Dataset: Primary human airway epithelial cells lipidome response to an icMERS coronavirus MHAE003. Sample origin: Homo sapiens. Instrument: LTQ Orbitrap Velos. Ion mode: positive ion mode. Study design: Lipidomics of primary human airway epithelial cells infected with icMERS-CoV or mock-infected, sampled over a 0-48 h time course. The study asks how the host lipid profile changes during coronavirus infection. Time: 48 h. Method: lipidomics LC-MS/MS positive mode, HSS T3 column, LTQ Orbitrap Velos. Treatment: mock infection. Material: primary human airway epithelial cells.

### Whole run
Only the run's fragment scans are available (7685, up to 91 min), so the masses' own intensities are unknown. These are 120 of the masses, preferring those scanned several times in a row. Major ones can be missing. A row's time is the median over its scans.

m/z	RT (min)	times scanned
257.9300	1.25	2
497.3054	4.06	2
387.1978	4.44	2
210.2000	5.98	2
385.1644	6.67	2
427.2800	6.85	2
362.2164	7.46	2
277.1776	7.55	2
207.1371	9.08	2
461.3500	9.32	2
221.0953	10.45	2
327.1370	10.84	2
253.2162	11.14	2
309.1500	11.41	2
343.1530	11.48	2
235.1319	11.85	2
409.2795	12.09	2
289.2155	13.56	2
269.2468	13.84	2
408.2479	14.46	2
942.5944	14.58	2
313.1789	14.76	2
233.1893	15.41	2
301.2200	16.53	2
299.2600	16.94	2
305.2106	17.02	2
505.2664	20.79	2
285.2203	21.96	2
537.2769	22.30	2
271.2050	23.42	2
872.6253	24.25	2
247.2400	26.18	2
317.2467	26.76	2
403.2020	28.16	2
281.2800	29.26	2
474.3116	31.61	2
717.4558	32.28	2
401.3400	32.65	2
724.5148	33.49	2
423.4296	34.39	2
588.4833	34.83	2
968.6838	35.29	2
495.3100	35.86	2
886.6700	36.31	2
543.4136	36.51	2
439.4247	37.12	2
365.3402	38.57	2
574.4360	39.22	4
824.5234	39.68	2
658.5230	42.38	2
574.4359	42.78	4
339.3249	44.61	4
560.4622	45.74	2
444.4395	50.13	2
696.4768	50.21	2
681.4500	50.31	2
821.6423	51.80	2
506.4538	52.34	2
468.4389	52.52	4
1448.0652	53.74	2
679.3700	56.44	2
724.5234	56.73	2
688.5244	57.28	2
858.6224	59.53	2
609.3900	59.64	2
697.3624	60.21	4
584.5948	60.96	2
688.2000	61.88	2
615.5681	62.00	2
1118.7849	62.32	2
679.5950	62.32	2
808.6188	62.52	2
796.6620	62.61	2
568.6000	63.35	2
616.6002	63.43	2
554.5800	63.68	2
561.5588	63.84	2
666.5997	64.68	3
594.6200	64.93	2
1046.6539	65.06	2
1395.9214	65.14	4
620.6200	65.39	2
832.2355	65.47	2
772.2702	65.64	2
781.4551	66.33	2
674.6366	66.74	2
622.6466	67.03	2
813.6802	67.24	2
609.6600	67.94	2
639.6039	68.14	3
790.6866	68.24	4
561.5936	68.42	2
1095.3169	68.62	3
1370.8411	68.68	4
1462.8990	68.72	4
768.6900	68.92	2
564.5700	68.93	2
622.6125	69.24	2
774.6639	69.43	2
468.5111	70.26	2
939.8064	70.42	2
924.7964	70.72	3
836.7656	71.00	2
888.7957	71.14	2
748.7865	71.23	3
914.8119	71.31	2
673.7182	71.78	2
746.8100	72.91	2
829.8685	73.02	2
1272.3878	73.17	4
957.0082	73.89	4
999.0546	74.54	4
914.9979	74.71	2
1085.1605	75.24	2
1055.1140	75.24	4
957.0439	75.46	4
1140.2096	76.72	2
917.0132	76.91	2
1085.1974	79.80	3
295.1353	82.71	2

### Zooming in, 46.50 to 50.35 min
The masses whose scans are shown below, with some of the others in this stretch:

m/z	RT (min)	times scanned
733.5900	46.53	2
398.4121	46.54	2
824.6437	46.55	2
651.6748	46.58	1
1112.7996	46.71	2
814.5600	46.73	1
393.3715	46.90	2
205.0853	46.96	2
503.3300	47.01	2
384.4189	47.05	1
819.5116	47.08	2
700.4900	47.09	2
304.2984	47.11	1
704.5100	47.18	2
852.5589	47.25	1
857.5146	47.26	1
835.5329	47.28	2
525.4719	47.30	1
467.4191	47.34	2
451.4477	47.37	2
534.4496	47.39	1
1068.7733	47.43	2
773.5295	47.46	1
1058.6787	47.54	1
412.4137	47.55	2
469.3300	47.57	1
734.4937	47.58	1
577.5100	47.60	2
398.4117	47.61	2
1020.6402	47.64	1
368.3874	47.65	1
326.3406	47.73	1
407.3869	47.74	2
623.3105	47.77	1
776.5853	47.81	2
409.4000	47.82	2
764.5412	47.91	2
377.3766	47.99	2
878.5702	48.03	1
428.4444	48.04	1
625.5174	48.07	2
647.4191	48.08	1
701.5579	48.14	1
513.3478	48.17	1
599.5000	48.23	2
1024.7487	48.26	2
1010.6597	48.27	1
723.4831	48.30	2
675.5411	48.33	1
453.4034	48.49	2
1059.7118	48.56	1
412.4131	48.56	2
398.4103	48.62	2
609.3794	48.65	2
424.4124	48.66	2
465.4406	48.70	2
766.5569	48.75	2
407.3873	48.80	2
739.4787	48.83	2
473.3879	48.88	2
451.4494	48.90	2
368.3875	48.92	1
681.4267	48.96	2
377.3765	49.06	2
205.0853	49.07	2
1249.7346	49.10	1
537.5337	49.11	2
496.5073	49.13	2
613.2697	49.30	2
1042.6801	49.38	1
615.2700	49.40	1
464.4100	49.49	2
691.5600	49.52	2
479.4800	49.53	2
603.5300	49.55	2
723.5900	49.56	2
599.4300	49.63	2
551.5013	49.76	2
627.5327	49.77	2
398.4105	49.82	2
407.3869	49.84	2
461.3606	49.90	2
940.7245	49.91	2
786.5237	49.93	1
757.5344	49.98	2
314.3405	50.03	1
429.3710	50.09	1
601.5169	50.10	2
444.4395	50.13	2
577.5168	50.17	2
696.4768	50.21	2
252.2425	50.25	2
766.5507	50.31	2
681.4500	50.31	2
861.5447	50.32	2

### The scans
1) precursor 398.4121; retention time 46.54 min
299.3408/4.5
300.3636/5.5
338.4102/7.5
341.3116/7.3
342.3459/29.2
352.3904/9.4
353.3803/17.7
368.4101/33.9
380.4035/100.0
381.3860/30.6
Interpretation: Mass differences fit NH3 to 381.3860, H2O to 380.4035.

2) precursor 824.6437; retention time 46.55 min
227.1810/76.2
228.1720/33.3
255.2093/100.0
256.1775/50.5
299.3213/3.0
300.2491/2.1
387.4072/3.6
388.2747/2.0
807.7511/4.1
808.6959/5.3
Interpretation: Ion C44H90NO12+, likely [M+NH4]+ of C44H86O12; structure open. This scan alone may not settle the call.
Candidates for C44H86O12 [M+NH4]+, with the chance of each:
- CCCCCCCCCCCCCC(=O)OCCOCCOCCOCCOCCOCCOCCOCCOCCOC(=O)CCCCCCCCCCC (in silico), p=0.15
- not listed, p=0.85
Fragment ions:
- 255.2093: C19H27+

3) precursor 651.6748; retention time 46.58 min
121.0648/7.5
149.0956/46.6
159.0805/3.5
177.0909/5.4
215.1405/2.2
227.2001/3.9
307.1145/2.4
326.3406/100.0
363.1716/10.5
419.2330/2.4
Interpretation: Best ion formula, uncertain: C42H87N2O2+.
Fragment ions:
- 326.3406: C21H44NO+
- 149.0956: C10H13O+
- 121.0648: C8H9O+

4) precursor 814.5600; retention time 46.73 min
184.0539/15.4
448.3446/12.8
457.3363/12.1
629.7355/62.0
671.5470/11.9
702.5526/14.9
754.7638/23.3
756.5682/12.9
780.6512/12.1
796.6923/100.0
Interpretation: Best ion formula, uncertain: C44H81NO10P+. This ion alone may not settle the call. Much of the strong signal is not assigned to this ion.

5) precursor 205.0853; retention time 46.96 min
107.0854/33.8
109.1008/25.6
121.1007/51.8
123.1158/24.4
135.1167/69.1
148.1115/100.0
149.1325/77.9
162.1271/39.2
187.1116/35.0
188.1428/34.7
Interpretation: Best ion formula, uncertain: C12H13O3+. This spectrum alone may not be enough to confirm it.

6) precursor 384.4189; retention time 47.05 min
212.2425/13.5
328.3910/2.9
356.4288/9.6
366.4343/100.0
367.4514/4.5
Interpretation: Best ion formula, uncertain: C25H54NO+. This scan alone may not settle the call. Much of the strong signal is not assigned to this ion.

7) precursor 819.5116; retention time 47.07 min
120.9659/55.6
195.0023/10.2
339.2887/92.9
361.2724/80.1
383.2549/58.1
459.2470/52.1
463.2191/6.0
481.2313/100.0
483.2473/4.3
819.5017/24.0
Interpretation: Ion C44H77NaO10P+, likely [M+Na]+ of C44H77O10P; structure open.
Fragment ions:
- 463.2191: C23H37NaO6P+
- 339.2887: C21H39O3+
- 195.0023: C3H9NaO6P+

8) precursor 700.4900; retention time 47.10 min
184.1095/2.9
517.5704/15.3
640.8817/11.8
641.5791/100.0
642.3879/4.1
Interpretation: The ion is C36H72NNaO8P+. This scan alone may not settle the call. Much of the strong signal is not assigned to this ion.

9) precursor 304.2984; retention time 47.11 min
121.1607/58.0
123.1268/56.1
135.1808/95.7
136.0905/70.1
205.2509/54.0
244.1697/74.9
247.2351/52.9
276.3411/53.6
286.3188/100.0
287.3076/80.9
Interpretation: Best ion formula, uncertain: C21H38N+. Much of the strong signal is not assigned to this ion.

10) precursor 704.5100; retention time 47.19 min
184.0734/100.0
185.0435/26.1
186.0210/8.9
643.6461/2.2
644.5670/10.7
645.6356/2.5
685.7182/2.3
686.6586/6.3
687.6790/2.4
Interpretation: A weak lead: PC 30:2, C38H72NO8P, [M+H]+. What was isolated is the M+2 isotope of that ion.

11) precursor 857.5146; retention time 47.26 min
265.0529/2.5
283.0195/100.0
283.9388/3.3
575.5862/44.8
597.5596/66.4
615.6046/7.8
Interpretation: A weak lead: PI 34:2, C43H79O13P, [M+Na]+.

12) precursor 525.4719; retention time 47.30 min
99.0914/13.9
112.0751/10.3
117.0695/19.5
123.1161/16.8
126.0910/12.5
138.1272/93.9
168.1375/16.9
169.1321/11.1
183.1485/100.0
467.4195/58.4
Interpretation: Fragments with one fitting formula: 138.1272 C9H16N+, 123.1161 C9H15+, 117.0695 C9H9+, 99.0914 C5H11N2+. Ranked ion formulas (unconfirmed): C30H61N4O3+, score 0.19.

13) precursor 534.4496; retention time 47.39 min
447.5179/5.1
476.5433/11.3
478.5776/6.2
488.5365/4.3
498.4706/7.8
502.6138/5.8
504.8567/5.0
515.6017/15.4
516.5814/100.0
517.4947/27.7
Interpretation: Best ion formula, uncertain: C33H60NO4+. This scan alone may not settle the call. Much of the strong signal is not assigned to this ion.

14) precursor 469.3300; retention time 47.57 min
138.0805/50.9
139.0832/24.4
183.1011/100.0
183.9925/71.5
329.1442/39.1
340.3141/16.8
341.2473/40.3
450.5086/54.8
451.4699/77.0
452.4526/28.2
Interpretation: Best ion formula, uncertain: C30H45O4+.

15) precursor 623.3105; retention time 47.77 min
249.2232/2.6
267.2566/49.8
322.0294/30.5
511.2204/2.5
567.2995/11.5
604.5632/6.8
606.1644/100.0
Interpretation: Best ion formula, uncertain: C38H43N2O6+. Much of the strong signal is not assigned to this ion.

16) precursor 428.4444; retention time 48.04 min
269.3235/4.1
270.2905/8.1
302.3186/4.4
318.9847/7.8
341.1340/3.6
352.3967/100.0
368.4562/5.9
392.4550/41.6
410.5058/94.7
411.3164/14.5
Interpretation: Best ion formula, uncertain: C27H58NO2+.

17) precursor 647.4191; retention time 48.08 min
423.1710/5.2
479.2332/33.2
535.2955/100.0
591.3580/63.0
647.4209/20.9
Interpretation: Mass differences fit C4H8 to 591.3580. Ranked ion formulas (unconfirmed): C30H63O14+, score 0.32.

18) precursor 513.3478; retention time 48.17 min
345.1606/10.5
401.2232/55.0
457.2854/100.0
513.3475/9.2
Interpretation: Best ion formula, uncertain: C32H50O3P+.
Candidates for C32H49O3P [M+H]+, with the chance of each:
- CC(C)COp1oc2c(C(C)(C)C)cc(C(C)(C)C)cc2c2cc(C(C)(C)C)cc(C(C)(C)C)c2o1, p=0.12
- CCCCOp1oc2c(C(C)(C)C)cc(C(C)(C)C)cc2c2cc(C(C)(C)C)cc(C(C)(C)C)c2o1 (in silico), p=0.08
- CC(C)COp1oc2c(CC(C)C)cc(CC(C)C)cc2c2cc(CC(C)C)cc(CC(C)C)c2o1, p=0.04
- not listed, p=0.76
Fragment ions:
- 513.3475: precursor
- 457.2854: C28H42O3P+ (C4H8 lost)
- 401.2232: C24H34O3P+
- 345.1606: C20H26O3P+

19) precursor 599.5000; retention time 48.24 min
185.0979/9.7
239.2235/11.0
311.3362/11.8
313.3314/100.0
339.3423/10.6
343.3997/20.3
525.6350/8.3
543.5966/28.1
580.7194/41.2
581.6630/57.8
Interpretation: Best ion formula, uncertain: C39H67O4+. Much of the strong signal is not assigned to this ion.

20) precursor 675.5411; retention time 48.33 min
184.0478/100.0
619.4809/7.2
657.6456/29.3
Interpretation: Best ion formula, uncertain: C37H76N2O6P+.

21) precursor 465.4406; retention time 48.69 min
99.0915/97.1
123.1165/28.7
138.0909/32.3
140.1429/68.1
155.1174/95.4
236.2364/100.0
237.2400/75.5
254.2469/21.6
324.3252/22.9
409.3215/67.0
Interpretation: Ranked ion formulas (unconfirmed): C29H57N2O2+, score 0.68. Assuming C29H57N2O2+: fragment formulas: 324.3252 C21H42NO+, 254.2469 C16H32NO+, 236.2364 C16H30N+, 155.1174 C8H15N2O+, 140.1429 C9H18N+, 138.0909 C8H12NO+, 123.1165 C9H15+, 99.0915 C5H11N2+.

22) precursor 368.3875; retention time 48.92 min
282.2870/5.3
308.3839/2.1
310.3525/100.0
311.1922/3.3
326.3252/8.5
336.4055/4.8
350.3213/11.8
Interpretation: Best ion formula, uncertain: C24H50NO+. Much of the strong signal is not assigned to this ion.

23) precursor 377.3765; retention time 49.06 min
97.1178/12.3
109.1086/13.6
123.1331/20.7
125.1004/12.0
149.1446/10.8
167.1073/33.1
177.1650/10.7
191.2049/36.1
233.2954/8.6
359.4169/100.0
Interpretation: Best ion formula, uncertain: C26H49O+. This scan alone may not settle the call. Much of the strong signal is not assigned to this ion.

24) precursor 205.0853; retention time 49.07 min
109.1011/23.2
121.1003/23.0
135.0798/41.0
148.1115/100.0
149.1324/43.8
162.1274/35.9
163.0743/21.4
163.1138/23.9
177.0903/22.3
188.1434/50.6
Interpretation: Best ion formula, uncertain: C12H13O3+. This spectrum alone may not be enough to confirm it.

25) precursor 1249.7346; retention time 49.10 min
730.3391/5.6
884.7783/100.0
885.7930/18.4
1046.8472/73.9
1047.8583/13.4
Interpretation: [M+Na]+ of C60H110N2O23; a weak lead is CCCCCCCCCCCCCC=CC(O)C(COC1OC(CO)C(OC2OC(CO)C(OC3OC(CO)C(O)C(O)C3NC(C)=O)C(OC3OC(CO)C(O)C(O)C3O)C2O)C(O)C1O)NC(=O)CCCCCCCCCCCCCCC or something close to it. This scan alone may not settle the call.

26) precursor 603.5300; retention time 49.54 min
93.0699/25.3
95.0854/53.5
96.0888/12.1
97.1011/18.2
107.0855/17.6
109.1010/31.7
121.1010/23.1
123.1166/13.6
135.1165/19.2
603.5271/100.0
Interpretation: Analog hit: DG 34:1 | [M+H-H2O]+ | delta +26.0157 | +C2H2. That gives C39H71O4+. The scaffold is a hypothesis.
Fragment ions:
- 603.5271: precursor
- 135.1165: C10H15+
- 123.1166: C9H15+
- 121.1010: C9H13+
- 109.1010: C8H13+
- 107.0855: C8H11+
- 97.1011: C7H13+
- 95.0854: C7H11+
- 93.0699: C7H9+

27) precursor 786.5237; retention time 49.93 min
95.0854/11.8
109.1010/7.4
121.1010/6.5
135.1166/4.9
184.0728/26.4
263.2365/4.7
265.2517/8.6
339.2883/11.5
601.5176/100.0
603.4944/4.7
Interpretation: Fragments are those of a phosphatidylserine. Mass fits PS 36:3, C42H76NO10P, as [M+H]+. Only the total of carbons and double bonds is known.
Fragment ions:
- 603.4944: C38H67O5+
- 601.5176: C39H69O4+
- 339.2883: C21H39O3+
- 265.2517: C18H33O+
- 263.2365: C18H31O+
- 135.1166: C10H15+
- 121.1010: C9H13+
- 109.1010: C8H13+
- 95.0854: C7H11+

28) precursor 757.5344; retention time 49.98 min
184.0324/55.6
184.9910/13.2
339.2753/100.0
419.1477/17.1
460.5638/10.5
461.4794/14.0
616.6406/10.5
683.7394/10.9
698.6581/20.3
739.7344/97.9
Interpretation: Best ion formula, uncertain: C42H78O9P+. This scan alone may not settle the call. Much of the strong signal is not assigned to this ion.

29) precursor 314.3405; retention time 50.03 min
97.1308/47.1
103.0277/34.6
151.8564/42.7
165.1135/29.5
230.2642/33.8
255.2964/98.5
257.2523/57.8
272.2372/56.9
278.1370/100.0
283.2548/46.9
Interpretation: Best ion formula, uncertain: C20H44NO+. This scan alone may not settle the call. Much of the strong signal is not assigned to this ion.

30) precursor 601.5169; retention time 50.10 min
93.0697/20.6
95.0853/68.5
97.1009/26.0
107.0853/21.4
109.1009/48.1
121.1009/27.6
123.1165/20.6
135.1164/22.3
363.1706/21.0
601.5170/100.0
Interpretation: Ion C39H69O4+, likely [M+H-H2O]+ of C39H70O5; structure open.
Fragment ions:
- 601.5170: precursor
- 135.1164: C10H15+
- 123.1165: C9H15+
- 121.1009: C9H13+
- 109.1009: C8H13+
- 107.0853: C8H11+
- 97.1009: C7H13+
- 95.0853: C7H11+
- 93.0697: C7H9+

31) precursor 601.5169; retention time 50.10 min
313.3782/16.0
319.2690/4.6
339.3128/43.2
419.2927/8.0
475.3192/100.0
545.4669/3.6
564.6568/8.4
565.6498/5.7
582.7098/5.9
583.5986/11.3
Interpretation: Best ion formula, uncertain: C39H69O4+. This scan alone may not settle the call. Much of the strong signal is not assigned to this ion.

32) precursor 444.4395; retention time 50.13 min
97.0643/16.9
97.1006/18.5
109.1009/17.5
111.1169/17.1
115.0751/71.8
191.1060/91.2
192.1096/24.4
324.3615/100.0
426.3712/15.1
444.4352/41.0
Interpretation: Best ion formula, uncertain: C27H58NO3+. This scan alone may not settle the call.
Fragment ions:
- 444.4352: precursor
- 324.3615: C22H46N+
- 115.0751: C6H11O2+
- 111.1169: C8H15+
- 109.1009: C8H13+
- 97.1006: C7H13+
- 97.0643: C6H9O+

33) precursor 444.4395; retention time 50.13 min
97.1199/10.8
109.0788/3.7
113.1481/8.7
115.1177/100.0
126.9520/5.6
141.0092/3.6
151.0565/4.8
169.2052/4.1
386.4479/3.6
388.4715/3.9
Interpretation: Best ion formula, uncertain: C27H58NO3+. This scan alone may not settle the call. Much of the strong signal is not assigned to this ion.

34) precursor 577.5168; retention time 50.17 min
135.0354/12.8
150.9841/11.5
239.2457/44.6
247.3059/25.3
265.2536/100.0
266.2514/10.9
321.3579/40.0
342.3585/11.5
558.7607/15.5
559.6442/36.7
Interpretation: Best ion formula, uncertain: C37H69O4+.

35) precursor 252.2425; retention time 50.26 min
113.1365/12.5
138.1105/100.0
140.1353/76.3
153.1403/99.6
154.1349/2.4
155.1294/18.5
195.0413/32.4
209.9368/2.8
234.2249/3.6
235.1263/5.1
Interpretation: The ion is C15H30N3+. This scan alone may not settle the call. Much of the strong signal is not assigned to this ion.

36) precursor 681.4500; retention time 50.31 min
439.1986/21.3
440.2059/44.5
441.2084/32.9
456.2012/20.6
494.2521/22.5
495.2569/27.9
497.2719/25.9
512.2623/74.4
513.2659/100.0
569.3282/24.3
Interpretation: Ranked ion formulas (unconfirmed): C38H65O10+, score 0.42.

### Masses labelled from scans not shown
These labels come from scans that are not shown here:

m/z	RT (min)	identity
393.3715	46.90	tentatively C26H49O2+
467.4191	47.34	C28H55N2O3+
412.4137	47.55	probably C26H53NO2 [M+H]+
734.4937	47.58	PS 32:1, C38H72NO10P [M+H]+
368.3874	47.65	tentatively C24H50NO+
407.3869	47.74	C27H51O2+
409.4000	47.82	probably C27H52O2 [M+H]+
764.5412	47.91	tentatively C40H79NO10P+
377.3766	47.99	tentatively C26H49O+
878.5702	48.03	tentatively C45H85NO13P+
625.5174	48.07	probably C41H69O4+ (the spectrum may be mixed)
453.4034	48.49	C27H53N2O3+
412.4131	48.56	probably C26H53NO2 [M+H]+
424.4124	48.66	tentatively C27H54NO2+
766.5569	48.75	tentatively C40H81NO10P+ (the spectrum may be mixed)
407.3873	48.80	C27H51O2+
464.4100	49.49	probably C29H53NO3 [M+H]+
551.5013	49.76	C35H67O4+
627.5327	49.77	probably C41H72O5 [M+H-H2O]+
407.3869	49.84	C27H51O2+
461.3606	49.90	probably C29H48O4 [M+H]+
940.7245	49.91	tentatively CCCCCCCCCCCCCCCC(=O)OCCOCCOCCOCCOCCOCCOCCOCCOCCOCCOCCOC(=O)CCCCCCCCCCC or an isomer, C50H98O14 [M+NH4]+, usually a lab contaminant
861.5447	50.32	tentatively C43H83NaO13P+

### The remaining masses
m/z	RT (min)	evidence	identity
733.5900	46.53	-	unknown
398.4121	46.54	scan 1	unknown
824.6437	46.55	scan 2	probably C44H86O12 [M+NH4]+
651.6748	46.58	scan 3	tentatively C42H87N2O2+
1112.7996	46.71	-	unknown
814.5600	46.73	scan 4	tentatively C44H81NO10P+ (the spectrum may be mixed)
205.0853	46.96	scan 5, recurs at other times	tentatively C12H13O3+ (perhaps background, or a peak's tail)
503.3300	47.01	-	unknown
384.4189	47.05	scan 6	tentatively C25H54NO+ (the spectrum may be mixed)
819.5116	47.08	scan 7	probably C44H77O10P [M+Na]+
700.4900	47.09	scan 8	probably C36H72NNaO8P+ (the spectrum may be mixed)
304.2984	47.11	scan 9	tentatively C21H38N+ (the spectrum may be mixed)
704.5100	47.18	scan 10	perhaps an isotope peak of C38H73NO8P+
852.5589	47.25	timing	probably [M+NH4]+ of the molecule that gives 857.5146 (tentatively PI 34:2)
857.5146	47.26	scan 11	tentatively PI 34:2, C43H79O13P [M+Na]+
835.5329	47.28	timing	probably [M+H]+ of the molecule that gives 857.5146 (tentatively PI 34:2)
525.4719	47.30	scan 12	unknown
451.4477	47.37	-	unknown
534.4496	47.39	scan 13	tentatively C33H60NO4+ (the spectrum may be mixed)
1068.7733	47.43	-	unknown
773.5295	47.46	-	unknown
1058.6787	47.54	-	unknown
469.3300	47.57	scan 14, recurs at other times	tentatively C30H45O4+ (perhaps background, or a peak's tail)
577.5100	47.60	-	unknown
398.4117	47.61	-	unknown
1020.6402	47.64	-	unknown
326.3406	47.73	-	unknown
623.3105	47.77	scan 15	tentatively C38H43N2O6+ (the spectrum may be mixed)
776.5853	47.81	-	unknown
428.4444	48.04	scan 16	tentatively C27H58NO2+
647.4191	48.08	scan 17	unknown
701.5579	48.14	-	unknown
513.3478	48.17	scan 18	tentatively C32H50O3P+
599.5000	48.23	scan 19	tentatively C39H67O4+ (the spectrum may be mixed)
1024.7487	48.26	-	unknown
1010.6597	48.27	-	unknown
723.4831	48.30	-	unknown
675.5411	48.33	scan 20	tentatively C37H76N2O6P+
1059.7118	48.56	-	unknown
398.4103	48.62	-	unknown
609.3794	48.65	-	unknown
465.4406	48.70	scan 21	unknown
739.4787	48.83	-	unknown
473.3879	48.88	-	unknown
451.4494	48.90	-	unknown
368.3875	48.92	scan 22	tentatively C24H50NO+ (the spectrum may be mixed)
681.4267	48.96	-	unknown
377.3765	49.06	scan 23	tentatively C26H49O+ (the spectrum may be mixed)
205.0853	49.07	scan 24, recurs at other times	tentatively C12H13O3+ (perhaps background, or a peak's tail)
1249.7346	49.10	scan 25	tentatively CCCCCCCCCCCCCC=CC(O)C(COC1OC(CO)C(OC2OC(CO)C(OC3OC(CO)C(O)C(O)C3NC(C)=O)C(OC3OC(CO)C(O)C(O)C3O)C2O)C(O)C1O)NC(=O)CCCCCCCCCCCCCCC or an isomer, C60H110N2O23 [M+Na]+
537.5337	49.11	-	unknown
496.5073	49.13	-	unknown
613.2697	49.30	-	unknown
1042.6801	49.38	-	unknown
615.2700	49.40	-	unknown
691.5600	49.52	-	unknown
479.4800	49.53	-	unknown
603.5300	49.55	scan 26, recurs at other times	C39H71O4+ (perhaps background, or a peak's tail)
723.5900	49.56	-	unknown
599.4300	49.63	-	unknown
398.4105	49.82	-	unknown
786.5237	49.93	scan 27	PS 36:3, C42H76NO10P [M+H]+
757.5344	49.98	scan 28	tentatively C42H78O9P+ (the spectrum may be mixed)
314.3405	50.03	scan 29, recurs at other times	tentatively C20H44NO+ (the spectrum may be mixed) (perhaps background, or a peak's tail)
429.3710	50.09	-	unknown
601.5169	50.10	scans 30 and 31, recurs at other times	probably C39H70O5 [M+H-H2O]+ (perhaps background, or a peak's tail)
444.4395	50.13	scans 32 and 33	tentatively C27H58NO3+
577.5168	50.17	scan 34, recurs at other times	tentatively C37H69O4+ (perhaps background, or a peak's tail)
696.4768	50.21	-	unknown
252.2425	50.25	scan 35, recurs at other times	probably C15H30N3+ (the spectrum may be mixed) (perhaps background, or a peak's tail)
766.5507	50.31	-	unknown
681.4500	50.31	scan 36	unknown

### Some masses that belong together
- At 47.26 min, 3 masses probably come from one molecule, tentatively PI 34:2 (C43H79O13P): 857.5146 [M+Na]+, 835.5329 [M+H]+ and 852.5589 [M+NH4]+.